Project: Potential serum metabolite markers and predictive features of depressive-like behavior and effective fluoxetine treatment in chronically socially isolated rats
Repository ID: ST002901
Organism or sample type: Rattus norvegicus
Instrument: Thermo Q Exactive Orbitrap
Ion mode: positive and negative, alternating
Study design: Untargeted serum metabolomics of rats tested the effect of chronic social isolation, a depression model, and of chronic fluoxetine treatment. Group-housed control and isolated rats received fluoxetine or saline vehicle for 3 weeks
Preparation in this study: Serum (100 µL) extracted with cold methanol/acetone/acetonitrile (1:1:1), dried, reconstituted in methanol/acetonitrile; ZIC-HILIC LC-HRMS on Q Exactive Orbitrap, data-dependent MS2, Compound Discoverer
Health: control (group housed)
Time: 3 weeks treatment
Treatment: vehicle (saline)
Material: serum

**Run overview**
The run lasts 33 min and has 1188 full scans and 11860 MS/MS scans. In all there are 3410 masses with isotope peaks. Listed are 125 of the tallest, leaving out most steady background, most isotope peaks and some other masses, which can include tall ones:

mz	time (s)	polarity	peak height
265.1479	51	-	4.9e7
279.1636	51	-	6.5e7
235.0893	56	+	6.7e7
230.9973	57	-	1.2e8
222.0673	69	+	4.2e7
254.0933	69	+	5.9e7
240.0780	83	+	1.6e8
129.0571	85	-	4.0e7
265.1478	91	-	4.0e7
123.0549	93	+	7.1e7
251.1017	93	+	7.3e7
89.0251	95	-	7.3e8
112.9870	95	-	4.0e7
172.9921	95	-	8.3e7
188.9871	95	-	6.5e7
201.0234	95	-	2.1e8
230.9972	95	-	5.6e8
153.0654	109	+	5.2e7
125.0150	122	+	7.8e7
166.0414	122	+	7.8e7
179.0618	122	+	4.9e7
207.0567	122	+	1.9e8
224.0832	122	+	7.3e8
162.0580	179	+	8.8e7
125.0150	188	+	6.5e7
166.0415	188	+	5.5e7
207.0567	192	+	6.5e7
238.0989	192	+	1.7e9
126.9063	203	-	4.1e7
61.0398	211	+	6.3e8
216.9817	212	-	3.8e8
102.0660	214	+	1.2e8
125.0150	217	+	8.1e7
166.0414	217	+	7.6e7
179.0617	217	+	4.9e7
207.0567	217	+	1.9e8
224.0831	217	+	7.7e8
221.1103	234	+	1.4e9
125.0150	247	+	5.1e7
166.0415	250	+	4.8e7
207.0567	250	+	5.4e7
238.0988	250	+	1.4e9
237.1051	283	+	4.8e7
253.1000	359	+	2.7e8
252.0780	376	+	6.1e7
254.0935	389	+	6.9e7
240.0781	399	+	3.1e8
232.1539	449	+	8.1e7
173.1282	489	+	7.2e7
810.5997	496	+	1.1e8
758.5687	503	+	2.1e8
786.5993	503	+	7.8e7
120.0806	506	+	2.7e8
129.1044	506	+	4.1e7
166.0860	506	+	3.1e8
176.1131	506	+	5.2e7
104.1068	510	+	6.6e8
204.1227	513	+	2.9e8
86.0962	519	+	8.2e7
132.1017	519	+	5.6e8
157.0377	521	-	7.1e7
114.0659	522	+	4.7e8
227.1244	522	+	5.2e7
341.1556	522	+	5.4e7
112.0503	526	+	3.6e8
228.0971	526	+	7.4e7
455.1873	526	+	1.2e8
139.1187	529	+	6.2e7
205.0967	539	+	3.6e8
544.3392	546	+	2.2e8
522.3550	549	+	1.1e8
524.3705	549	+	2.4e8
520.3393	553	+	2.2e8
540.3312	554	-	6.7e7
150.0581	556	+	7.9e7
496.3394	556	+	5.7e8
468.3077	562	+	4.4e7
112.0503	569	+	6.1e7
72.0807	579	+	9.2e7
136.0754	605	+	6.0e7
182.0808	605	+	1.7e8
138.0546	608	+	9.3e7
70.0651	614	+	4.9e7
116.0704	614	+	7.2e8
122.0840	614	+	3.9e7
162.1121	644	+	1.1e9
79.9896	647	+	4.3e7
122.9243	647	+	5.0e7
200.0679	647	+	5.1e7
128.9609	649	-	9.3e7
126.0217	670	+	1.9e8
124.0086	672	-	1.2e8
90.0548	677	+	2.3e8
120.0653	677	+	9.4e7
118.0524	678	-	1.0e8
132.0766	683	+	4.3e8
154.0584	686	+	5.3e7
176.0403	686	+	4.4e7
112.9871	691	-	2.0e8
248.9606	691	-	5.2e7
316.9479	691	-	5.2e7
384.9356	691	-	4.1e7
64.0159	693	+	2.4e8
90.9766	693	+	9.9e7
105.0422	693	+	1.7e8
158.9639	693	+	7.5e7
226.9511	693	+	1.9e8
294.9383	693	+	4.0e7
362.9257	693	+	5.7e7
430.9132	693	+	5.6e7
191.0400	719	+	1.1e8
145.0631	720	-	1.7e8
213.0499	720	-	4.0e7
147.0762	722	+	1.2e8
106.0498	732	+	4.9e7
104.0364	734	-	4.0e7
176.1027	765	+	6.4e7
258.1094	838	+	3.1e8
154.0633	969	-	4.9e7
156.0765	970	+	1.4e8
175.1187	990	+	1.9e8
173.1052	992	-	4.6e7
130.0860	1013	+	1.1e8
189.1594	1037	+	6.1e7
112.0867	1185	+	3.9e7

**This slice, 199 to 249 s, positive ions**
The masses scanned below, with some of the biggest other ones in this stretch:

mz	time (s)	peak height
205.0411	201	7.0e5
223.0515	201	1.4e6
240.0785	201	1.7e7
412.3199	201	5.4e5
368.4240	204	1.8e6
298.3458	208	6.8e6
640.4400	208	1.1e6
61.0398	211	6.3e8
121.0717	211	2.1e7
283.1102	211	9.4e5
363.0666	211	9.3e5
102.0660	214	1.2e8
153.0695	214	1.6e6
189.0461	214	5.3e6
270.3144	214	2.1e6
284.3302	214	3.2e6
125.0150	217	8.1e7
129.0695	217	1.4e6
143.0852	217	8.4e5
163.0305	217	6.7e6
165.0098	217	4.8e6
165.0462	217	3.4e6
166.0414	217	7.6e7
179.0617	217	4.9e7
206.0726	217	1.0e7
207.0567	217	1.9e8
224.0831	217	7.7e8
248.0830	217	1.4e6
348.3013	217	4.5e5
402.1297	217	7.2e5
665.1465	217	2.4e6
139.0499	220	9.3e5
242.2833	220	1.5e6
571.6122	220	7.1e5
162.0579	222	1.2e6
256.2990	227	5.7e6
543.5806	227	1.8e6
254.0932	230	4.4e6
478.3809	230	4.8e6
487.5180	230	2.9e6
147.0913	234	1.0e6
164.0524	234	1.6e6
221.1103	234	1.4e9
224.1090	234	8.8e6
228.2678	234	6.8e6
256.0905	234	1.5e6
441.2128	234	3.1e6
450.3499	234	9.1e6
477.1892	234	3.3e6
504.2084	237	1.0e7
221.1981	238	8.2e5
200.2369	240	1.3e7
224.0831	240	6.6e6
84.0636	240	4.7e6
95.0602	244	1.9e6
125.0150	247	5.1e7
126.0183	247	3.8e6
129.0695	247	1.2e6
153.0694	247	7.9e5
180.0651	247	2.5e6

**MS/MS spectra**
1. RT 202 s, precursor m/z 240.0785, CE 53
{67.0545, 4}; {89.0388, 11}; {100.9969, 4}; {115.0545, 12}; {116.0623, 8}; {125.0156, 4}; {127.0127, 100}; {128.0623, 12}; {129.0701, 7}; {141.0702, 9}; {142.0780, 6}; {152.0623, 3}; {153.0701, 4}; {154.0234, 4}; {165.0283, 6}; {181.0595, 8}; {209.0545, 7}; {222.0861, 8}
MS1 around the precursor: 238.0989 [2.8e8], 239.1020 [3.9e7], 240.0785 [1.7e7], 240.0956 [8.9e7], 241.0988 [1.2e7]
Tentative composition C12H15ClNO2+. This ion alone may not settle the call. Much of the strong signal is not assigned to this ion. The spectrum may be mixed.

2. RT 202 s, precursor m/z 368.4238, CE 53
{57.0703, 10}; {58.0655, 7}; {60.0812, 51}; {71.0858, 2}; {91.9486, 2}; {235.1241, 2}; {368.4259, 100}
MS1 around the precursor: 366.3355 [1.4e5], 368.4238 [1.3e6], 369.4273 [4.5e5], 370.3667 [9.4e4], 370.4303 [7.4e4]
Likely docosyl(trimethyl)azanium, CCCCCCCCCCCCCCCCCCCCCC[N+](C)(C)C or a close isomer (C25H54N, [M]+). Confidence 0.77. Likely class: Organonitrogen compounds.
Annotated peaks: 368.4259 = C25H54N+ precursor | 71.0858 = C5H11+ | 60.0812 = C3H10N+ | 58.0655 = C3H8N+ | 57.0703 = C4H9+

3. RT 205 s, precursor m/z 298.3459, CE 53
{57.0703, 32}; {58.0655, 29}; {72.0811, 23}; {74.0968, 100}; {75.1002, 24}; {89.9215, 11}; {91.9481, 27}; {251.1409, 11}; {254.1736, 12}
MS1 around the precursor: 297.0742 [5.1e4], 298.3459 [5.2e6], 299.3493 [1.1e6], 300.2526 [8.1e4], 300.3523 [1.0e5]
Tentatively Ethyl-hexadecyl-dimethylammonium, CCCCCCCCCCCCCCCC[N+](C)(C)CC or a related isomer (C20H44N, [M]+). Confidence 0.66.
Annotated peaks: 74.0968 = C4H12N+ | 72.0811 = C4H10N+ | 58.0655 = C3H8N+ | 57.0703 = C4H9+

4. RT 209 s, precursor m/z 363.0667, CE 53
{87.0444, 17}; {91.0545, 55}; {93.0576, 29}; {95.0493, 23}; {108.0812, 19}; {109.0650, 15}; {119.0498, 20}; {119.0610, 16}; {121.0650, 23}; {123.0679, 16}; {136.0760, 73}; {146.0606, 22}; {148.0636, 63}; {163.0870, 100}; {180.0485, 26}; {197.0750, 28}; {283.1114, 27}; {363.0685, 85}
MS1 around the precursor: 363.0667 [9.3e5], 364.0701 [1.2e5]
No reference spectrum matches. Candidate ion formulas, none certain: C13H19N2O6S2+ 0.24. Mass differences fit SO3 to 283.1114.

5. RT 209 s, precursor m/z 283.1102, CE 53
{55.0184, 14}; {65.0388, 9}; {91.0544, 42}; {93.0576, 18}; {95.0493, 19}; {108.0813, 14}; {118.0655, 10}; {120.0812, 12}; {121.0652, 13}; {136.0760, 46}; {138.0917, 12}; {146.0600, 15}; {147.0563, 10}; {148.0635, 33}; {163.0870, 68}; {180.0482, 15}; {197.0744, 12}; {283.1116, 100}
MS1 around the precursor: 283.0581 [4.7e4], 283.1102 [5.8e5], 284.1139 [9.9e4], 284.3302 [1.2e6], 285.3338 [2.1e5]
Ion C13H19N2O3S+, likely [M+H]+ of C13H18N2O3S; structure open. Confidence 0.74.
Annotated peaks: 283.1116 = C13H19N2O3S+ precursor | 197.0744 = C9H13N2OS+ loss of C4H6O2 | 180.0482 = C9H10NOS+ | 163.0870 = C9H11N2O+ | 148.0635 = C8H8N2O+• | 147.0563 = C8H7N2O+ | 146.0600 = C9H8NO+ | 138.0917 = C8H12NO+ | 136.0760 = C8H10NO+ | 121.0652 = C8H9O+ | 120.0812 = C8H10N+ | 118.0655 = C8H8N+ | 108.0813 = C7H10N+ | 95.0493 = C6H7O+ | 93.0576 = C6H7N+• | 91.0544 = C7H7+ | 65.0388 = C5H5+ | 55.0184 = C3H3O+

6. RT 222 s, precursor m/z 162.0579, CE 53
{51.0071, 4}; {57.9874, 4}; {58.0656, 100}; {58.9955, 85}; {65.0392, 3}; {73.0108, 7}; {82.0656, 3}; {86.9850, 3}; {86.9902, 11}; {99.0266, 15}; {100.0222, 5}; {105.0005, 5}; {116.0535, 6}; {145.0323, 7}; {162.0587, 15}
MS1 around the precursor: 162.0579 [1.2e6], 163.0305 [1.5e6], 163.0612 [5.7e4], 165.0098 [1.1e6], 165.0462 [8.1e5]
Ion C6H12NO2S+, likely [M+H]+ of C6H11NO2S; structure open. Confidence 1.00. Likely class: Carboxylic acids and derivatives.
Annotated peaks: 162.0587 = C6H12NO2S+ precursor | 145.0323 = C6H9O2S+ loss of NH3 | 116.0535 = C5H10NS+ loss of CH2O2 | 105.0005 = C3H5O2S+ loss of C3H7N | 100.0222 = C4H6NS+ loss of C2H6O2 | 99.0266 = C5H7S+ loss of CH5NO2 | 86.9902 = C3H3OS+ loss of C3H9NO | 73.0108 = C3H5S+ loss of C3H7NO2 | 58.9955 = C2H3S+ | 58.0656 = C3H8N+
Possible structures for C6H11NO2S [M+H]+ (probability): CC1(C)NC(C(=O)O)CS1 29% | 2-ethyl-1,3-thiazolidine-4-carboxylic acid, CCC1NC(C(=O)O)CS1 24% | 6-methylthiomorpholine-3-carboxylic acid, CC1CNC(C(=O)O)CS1 4% | other 43%

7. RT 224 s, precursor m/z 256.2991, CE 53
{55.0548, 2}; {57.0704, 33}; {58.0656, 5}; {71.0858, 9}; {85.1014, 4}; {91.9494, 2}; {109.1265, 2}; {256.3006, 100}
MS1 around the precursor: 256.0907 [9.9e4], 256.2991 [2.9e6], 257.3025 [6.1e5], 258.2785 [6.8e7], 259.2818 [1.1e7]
Ion formula C17H38N+; adduct and structure open. Confidence 1.00. Likely class: Organonitrogen compounds.
Annotated peaks: 256.3006 = C17H38N+ precursor | 85.1014 = C6H13+ | 71.0858 = C5H11+ | 58.0656 = C3H8N+ | 57.0704 = C4H9+ | 55.0548 = C4H7+

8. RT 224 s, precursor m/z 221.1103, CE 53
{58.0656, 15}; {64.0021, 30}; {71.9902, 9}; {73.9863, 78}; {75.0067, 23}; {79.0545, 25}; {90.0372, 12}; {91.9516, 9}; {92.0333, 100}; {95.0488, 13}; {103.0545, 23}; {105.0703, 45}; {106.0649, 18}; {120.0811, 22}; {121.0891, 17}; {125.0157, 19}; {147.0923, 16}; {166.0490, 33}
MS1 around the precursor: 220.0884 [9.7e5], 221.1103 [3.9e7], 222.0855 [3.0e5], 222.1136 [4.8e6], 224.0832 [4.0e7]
Ion formula C12H17N2S+; adduct and structure open. Much of the strong signal is not assigned to this ion.

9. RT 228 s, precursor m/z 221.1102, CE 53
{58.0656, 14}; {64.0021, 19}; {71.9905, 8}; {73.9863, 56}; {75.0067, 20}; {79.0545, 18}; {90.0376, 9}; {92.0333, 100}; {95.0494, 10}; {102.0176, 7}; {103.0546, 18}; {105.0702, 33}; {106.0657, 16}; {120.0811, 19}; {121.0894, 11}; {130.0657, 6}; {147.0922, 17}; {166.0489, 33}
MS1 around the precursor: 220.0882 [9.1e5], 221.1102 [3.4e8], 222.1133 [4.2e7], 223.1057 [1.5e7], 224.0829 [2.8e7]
Ion formula C12H17N2S+; adduct and structure open. Much of the strong signal is not assigned to this ion.

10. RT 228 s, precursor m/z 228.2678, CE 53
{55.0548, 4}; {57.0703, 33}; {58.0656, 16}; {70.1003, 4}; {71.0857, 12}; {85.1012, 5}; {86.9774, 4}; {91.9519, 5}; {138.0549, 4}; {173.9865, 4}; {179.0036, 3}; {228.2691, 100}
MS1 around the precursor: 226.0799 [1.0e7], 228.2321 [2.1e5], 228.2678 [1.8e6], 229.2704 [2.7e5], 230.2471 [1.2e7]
Ion formula C15H34N+; adduct and structure open. Confidence 1.00. Likely class: Organonitrogen compounds.
Annotated peaks: 228.2691 = C15H34N+ precursor | 85.1012 = C6H13+ | 71.0857 = C5H11+ | 58.0656 = C3H8N+ | 57.0703 = C4H9+ | 55.0548 = C4H7+

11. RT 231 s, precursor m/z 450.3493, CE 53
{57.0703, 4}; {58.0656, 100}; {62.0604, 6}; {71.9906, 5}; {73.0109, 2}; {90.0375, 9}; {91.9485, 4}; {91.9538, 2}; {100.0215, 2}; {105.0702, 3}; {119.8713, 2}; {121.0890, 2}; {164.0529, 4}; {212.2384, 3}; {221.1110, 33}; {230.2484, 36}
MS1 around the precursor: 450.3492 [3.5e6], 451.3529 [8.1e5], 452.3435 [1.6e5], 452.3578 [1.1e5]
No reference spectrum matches. No confident formula.

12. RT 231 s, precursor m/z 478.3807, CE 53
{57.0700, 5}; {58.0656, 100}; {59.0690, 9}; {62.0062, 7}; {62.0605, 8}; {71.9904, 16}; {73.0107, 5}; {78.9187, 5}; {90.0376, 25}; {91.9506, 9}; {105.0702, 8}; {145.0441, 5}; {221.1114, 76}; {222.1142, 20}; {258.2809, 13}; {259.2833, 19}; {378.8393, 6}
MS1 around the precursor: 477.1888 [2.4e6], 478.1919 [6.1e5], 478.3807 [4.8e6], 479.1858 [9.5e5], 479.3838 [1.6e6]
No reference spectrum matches. No confident formula.

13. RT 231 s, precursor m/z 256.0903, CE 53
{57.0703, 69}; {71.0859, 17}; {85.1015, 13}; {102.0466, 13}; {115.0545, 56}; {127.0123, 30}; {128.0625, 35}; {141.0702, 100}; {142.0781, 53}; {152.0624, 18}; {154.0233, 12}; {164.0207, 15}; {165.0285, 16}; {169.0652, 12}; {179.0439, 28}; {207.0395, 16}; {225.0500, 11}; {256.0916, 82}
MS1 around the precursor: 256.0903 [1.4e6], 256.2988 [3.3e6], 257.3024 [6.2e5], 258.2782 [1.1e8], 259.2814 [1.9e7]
Tentative composition C13H17ClNO2+. What was isolated is the M+2 isotope of that ion. Confidence 0.73. The spectrum may be mixed.

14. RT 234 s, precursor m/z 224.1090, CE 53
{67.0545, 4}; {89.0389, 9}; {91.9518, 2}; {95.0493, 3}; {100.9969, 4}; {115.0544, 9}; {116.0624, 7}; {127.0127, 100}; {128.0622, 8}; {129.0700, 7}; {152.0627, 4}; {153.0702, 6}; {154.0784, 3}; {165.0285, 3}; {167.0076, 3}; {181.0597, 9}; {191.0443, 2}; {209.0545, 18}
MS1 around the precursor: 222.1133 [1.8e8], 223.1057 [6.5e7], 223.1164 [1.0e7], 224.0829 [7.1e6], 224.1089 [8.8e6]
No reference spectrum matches. No confident formula.

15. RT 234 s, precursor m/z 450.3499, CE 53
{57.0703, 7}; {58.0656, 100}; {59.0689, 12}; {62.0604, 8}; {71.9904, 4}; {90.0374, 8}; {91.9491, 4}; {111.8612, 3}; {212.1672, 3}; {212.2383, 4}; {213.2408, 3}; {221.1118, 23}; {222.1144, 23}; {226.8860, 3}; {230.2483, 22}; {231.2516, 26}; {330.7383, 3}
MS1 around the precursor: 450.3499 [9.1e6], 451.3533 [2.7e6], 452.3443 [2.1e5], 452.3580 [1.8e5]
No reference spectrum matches. Candidate ion formulas, none certain: C26H48N3OS+ 0.15.

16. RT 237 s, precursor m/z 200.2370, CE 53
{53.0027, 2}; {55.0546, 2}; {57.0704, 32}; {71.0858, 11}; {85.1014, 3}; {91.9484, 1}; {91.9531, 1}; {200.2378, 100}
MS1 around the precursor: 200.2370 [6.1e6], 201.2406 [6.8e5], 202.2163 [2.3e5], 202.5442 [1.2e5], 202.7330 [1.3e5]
Ion formula C13H30N+; adduct and structure open. Confidence 1.00. Likely class: Organonitrogen compounds.
Annotated peaks: 200.2378 = C13H30N+ precursor | 85.1014 = C6H13+ | 71.0858 = C5H11+ | 57.0704 = C4H9+ | 55.0546 = C4H7+

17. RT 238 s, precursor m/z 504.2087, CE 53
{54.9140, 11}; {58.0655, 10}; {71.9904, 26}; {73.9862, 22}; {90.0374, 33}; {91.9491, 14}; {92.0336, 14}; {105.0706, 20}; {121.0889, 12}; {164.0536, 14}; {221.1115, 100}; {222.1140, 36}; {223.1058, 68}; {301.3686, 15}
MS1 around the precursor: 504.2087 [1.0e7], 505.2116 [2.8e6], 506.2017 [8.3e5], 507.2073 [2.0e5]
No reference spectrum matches. No confident formula.

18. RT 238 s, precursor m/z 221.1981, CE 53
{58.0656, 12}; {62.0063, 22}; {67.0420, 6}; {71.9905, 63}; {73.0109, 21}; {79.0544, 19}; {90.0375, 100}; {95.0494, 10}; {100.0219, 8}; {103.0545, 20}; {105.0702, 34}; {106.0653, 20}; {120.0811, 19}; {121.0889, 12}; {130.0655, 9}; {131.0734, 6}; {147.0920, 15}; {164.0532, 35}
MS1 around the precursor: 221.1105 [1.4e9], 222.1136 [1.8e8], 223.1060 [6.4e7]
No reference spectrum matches. No confident formula. The spectrum may be mixed.

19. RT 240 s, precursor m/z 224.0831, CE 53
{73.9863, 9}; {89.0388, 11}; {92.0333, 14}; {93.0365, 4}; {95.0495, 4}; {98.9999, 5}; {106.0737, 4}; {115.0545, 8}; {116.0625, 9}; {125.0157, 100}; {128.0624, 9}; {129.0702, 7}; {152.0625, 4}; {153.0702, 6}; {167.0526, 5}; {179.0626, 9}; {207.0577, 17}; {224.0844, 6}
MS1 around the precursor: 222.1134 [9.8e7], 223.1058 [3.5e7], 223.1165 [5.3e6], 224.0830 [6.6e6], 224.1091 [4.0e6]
Ion formula C12H15ClNO+; adduct and structure open. Confidence 1.00. Likely class: Benzene and substituted derivatives.
Annotated peaks: 224.0844 = C12H15ClNO+ precursor | 207.0577 = C12H12ClO+ loss of NH3 | 179.0626 = C11H12Cl+ loss of CH3NO | 129.0702 = C10H9+ loss of C2H6ClNO | 125.0157 = C7H6Cl+ loss of C5H9NO | 115.0545 = C9H7+ | 98.9999 = C5H4Cl+ | 89.0388 = C7H5+

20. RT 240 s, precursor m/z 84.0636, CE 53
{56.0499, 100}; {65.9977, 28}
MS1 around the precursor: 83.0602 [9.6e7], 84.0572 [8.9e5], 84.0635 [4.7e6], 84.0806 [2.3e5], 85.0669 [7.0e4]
Ion C4H7N2+, likely [M+H]+ of C4H6N2; structure open. What was isolated is the M+1 isotope of that ion. Confidence 0.90.

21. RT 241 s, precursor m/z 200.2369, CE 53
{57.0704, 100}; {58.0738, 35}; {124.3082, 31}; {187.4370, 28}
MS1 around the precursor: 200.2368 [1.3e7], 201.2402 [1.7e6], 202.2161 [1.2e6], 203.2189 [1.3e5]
Ion formula C13H30N+; adduct and structure open. Confidence 0.99. Likely class: Organonitrogen compounds.
Annotated peaks: 57.0704 = C4H9+

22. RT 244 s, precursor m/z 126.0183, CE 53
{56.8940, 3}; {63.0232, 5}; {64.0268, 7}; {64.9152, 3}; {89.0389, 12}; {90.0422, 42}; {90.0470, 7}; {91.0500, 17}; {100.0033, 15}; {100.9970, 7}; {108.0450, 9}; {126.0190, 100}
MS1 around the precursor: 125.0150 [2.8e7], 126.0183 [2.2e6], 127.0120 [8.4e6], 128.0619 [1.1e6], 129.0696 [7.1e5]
Ion formula C7H6Cl+; adduct and structure open. What was isolated is the M+1 isotope of that ion.

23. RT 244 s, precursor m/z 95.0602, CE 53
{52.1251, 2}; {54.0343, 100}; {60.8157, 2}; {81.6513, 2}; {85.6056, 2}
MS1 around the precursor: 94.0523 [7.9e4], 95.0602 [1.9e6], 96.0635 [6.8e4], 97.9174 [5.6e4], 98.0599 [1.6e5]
Ion formula C5H7N2+; adduct and structure open. This scan alone may not settle the call. Confidence 0.98.
Annotated peaks: 54.0343 = C3H4N+ loss of C2H3N

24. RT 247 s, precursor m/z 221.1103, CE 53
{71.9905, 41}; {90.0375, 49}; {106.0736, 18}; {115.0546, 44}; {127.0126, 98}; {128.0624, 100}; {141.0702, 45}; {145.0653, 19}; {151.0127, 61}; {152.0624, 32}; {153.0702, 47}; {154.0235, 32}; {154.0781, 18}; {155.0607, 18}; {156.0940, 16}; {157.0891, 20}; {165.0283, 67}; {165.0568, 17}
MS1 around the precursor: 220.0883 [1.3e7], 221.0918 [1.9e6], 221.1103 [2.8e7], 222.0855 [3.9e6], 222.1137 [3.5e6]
Ion formula C12H17N2S+; adduct and structure open. This scan alone may not settle the call. Much of the strong signal is not assigned to this ion.

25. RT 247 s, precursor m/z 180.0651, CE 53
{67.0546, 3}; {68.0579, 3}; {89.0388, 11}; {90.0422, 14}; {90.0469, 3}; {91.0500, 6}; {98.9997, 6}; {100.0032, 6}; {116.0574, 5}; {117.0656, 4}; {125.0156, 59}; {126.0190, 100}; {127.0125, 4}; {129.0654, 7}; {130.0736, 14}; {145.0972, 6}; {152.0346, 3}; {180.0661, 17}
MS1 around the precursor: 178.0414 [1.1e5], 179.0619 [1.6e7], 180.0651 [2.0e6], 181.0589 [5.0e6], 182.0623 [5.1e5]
Ion formula C11H12Cl+; adduct and structure open. What was isolated is the M+1 isotope of that ion.

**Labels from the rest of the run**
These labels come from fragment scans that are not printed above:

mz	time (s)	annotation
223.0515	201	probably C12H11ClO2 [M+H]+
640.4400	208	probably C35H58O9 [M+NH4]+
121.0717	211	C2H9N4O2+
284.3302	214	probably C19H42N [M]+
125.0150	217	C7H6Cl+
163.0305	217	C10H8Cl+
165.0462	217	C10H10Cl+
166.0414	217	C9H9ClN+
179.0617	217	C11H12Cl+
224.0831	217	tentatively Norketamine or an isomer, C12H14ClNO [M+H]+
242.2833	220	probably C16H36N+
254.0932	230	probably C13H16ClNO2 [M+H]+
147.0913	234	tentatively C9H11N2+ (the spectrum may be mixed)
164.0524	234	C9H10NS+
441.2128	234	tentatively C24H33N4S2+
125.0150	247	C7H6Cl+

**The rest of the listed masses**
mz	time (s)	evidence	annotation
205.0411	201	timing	probably [M+H-H2O]+ of the molecule that gives 223.0515 (C12H11ClO2)
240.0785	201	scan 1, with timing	probably [M+NH4]+ of the molecule that gives 223.0515 (C12H11ClO2)
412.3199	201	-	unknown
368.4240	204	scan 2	likely docosyl(trimethyl)azanium or an isomer, C25H54N [M]+, usually a lab contaminant
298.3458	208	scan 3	tentatively Ethyl-hexadecyl-dimethylammonium or an isomer, C20H44N [M]+, usually a lab contaminant
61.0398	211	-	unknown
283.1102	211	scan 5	probably C13H18N2O3S [M+H]+
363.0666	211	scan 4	unknown
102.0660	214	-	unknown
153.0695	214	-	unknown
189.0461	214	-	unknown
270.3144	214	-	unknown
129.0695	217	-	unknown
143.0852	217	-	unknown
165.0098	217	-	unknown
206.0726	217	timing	probably [M+H-H2O]+ of the molecule that gives 224.0831 (tentatively Norketamine or an isomer)
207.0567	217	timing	probably [M+H-NH3]+ of the molecule that gives 224.0831 (tentatively Norketamine or an isomer)
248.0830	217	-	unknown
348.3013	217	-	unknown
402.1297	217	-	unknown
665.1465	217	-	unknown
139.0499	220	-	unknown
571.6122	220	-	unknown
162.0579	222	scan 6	probably C6H11NO2S [M+H]+
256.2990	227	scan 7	C17H38N+
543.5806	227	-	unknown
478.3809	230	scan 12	unknown
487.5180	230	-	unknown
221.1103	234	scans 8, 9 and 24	probably C12H17N2S+ (the spectrum may be mixed)
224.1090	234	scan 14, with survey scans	probably an isotope peak of 221.1103
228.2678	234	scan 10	C15H34N+
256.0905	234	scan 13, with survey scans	probably an isotope peak of 254.0932
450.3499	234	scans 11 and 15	unknown
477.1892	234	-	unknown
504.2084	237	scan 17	unknown
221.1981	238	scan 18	unknown
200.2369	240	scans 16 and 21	C13H30N+
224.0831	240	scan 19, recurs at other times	C12H15ClNO+ (perhaps background, or a peak's tail)
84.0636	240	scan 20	perhaps an isotope peak of C4H7N2+
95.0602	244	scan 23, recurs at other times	probably C5H7N2+ (perhaps background, or a peak's tail)
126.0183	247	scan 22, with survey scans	probably an isotope peak of 125.0150
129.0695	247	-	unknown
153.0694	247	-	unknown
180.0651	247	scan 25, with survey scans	probably an isotope peak of 179.0618

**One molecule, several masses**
- At 201 s, 3 masses probably come from one molecule, C12H11ClO2: 223.0515 [M+H]+, 240.0785 [M+NH4]+ and 205.0411 [M+H-H2O]+.
- At 217 s, 3 masses probably come from one molecule, tentatively Norketamine or an isomer (C12H14ClNO): 224.0831 [M+H]+, 206.0726 [M+H-H2O]+ and 207.0567 [M+H-NH3]+.